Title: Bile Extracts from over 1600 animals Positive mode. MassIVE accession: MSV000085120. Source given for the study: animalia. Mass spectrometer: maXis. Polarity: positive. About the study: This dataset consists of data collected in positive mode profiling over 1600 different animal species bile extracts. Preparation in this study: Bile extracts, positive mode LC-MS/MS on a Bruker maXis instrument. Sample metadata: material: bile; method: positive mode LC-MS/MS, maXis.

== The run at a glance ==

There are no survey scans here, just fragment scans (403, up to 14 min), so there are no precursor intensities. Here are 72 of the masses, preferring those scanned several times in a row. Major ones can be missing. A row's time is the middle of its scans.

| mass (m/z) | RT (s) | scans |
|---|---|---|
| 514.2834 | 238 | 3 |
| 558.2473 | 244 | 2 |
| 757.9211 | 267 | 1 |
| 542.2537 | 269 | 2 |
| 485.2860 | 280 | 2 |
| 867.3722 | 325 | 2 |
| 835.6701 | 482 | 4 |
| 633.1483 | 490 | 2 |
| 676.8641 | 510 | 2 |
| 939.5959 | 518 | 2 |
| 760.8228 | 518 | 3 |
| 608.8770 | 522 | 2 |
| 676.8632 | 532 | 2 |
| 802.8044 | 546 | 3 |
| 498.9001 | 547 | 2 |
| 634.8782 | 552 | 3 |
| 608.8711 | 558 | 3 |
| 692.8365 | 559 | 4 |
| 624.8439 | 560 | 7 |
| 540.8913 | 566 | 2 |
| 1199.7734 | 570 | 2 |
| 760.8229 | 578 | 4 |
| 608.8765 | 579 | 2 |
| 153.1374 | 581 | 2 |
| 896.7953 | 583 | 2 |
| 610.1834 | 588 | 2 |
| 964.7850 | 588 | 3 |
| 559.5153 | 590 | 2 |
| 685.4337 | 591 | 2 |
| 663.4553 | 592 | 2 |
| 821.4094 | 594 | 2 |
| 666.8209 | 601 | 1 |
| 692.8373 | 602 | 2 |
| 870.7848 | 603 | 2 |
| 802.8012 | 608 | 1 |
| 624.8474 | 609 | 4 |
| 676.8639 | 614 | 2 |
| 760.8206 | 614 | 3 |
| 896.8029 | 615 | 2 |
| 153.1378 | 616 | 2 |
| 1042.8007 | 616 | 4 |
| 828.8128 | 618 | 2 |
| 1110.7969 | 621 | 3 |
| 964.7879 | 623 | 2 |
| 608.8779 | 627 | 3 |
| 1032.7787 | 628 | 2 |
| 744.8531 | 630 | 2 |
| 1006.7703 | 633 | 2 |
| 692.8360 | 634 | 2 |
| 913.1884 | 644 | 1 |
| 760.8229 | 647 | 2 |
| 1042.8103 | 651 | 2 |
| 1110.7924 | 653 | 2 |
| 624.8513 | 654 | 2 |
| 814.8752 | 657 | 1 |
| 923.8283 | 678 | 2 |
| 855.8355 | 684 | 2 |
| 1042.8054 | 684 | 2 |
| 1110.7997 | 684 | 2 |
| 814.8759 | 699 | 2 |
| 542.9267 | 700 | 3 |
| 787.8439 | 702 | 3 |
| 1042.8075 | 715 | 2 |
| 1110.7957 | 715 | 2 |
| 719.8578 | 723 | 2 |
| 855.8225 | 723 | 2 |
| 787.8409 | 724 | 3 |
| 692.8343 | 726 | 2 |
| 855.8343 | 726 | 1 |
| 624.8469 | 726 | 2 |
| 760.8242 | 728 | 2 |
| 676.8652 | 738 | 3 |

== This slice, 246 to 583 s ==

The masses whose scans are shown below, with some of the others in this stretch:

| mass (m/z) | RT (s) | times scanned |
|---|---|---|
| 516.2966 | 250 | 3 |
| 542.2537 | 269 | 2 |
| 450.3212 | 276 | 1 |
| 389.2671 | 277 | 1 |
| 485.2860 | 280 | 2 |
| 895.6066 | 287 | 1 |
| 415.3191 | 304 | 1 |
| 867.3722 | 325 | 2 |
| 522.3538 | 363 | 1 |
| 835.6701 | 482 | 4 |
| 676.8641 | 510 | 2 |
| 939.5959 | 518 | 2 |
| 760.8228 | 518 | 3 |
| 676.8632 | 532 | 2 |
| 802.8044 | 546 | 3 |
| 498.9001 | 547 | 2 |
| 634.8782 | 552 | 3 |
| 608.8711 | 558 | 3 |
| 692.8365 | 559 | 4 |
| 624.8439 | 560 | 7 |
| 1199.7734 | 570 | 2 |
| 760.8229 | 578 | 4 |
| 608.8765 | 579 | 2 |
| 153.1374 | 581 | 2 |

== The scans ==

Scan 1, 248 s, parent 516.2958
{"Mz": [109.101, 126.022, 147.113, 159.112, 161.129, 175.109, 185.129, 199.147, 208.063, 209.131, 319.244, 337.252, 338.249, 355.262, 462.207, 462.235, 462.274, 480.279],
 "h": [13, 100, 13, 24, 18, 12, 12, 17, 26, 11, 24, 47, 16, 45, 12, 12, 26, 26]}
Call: Ion C26H46NO7S+, likely [M+H]+ of C26H45NO7S; structure open.
Peaks: 109.101 C8H13+; 126.022 C2H8NO3S+; 199.147 C15H19+; 208.063 C7H14NO4S+; 209.131 C16H17+; 355.262 C24H35O2+; 480.279 C26H42NO5S+

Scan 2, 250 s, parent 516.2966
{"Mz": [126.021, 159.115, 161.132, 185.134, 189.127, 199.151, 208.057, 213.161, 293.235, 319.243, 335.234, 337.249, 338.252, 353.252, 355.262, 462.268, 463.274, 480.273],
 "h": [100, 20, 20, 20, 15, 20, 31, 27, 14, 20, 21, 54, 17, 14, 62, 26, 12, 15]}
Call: The ion is C26H46NO7S+.
Peaks: 126.021 C2H8NO3S+; 161.132 C12H17+; 185.134 C14H17+; 189.127 C13H17O+; 199.151 C12H23S+; 335.234 C24H31O+; 337.249 C24H33O+; 355.262 C24H35O2+; 462.268 C26H40NO4S+; 480.273 C26H42NO5S+

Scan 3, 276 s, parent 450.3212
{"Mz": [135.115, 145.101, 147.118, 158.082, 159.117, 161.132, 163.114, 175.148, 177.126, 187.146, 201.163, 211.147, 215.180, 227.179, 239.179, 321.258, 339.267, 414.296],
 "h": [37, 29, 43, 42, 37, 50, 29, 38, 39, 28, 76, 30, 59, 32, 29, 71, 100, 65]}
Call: Neutral formula C26H43NO5 ([M+H]+); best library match Glycoursodeoxycholic acid, SMILES CC(CCC(=O)NCC(=O)O)C1CCC2C3C(O)CC4CC(O)CCC4(C)C3CCC12C. Could also be glycodeoxycholic acid (CC(CCC(=O)NCC(=O)O)C1CCC2C3CCC4CC(O)CCC4(C)C3CC(O)C12C).
Peaks: 145.101 C11H13+; 147.118 C11H15+; 158.082 C7H12NO3+; 159.117 C12H15+; 161.132 C12H17+; 175.148 C13H19+; 177.126 C12H17O+; 201.163 C15H21+; 211.147 C16H19+; 215.180 C16H23+; 227.179 C17H23+; 239.179 C18H23+; 321.258 C24H33+; 339.267 C24H35O+; 414.296 C26H40NO3+

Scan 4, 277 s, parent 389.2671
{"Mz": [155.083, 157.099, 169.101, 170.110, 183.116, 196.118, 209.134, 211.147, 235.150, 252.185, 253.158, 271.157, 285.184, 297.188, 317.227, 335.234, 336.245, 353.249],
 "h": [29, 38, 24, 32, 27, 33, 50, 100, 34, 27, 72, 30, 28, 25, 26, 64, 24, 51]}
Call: The ion is C24H37O4+.
Peaks: 169.101 C13H13+; 183.116 C14H15+; 209.134 C16H17+; 211.147 C16H19+; 285.184 C19H25O2+; 317.227 C24H29+; 335.234 C24H31O+; 353.249 C24H33O2+
Chance of each structure: 3alpha,12alpha-Dihydroxy-5beta-chola-7,14-dien-24-oic Acid, CC(CCC(=O)O)C1CC=C2C3=CCC4CC(O)CCC4(C)C3CC(O)C21C as [M+H]+: 0.06; 7-Ketodeoxycholic acid, CC(CCC(=O)O)C1CCC2C3C(=O)CC4CC(O)CCC4(C)C3CC(O)C12C as [M+H-H2O]+: 0.05; other: 0.89

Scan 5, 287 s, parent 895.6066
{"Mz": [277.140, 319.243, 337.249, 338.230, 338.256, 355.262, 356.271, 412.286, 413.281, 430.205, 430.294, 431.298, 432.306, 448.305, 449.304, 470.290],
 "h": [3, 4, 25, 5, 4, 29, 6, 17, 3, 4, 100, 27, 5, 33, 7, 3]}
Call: The ion is C52H83N2O10+.
Peaks: 319.243 C24H31+; 338.230 C19H32NO4+; 355.262 C24H35O2+; 412.286 C26H38NO3+; 430.294 C26H40NO4+; 448.305 C26H42NO5+

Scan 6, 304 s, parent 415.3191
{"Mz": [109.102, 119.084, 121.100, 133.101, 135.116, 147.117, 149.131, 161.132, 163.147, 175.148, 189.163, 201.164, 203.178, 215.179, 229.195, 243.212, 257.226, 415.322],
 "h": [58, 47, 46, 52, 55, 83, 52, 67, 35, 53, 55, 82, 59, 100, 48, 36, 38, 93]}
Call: The ion is C27H43O3+.
Peaks: 109.102 C8H13+; 119.084 C9H11+; 121.100 C9H13+; 133.101 C10H13+; 135.116 C10H15+; 147.117 C11H15+; 149.131 C11H17+; 161.132 C12H17+; 163.147 C12H19+; 175.148 C13H19+; 189.163 C14H21+; 201.164 C15H21+; 203.178 C15H23+; 215.179 C16H23+; 229.195 C17H25+; 243.212 C18H27+; 257.226 C19H29+; 415.322 precursor

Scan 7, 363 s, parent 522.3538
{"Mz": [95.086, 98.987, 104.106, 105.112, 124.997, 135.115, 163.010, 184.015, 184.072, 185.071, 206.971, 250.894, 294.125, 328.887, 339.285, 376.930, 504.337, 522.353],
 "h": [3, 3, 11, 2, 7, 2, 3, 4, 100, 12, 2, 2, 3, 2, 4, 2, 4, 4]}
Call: Level 3: LPC 18:1 | C26H52NO7P | [M+H]+.
Peaks: 104.106 C5H14NO+; 184.015 C7H7NO3P+; 184.072 C5H15NO4P+; 522.353 precursor

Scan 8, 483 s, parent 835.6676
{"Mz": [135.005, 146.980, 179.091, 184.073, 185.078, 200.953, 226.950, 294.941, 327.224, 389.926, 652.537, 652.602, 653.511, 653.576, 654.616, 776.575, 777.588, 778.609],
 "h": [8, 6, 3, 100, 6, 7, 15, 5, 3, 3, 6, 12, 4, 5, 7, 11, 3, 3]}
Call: The ion is C47H93N2NaO6P+.

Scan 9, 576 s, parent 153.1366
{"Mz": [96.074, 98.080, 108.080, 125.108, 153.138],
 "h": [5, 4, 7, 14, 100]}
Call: The ion is C9H17N2+.
Peaks: 108.080 C7H10N+; 125.108 C7H13N2+; 153.138 precursor

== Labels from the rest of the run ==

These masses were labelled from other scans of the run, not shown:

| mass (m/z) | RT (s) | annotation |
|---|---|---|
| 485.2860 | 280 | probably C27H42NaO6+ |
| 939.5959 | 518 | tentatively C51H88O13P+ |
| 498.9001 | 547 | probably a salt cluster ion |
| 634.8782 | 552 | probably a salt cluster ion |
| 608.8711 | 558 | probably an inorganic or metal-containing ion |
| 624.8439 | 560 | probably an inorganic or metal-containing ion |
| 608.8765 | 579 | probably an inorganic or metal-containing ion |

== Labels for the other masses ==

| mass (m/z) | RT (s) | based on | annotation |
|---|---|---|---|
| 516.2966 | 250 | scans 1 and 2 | probably C26H45NO7S [M+H]+ |
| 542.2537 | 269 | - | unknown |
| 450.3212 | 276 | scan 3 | putatively Glycoursodeoxycholic acid or an isomer, C26H43NO5 [M+H]+ |
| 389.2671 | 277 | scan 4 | C24H37O4+ |
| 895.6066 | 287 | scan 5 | C52H83N2O10+ |
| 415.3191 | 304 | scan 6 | C27H43O3+ |
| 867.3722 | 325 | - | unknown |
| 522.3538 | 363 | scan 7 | LPC 18:1, C26H52NO7P [M+H]+ |
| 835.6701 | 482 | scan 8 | C47H93N2NaO6P+ |
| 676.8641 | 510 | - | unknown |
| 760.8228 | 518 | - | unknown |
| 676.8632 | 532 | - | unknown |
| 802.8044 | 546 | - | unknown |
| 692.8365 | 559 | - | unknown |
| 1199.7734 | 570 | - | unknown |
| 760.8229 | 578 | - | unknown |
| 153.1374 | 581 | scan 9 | C9H17N2+ |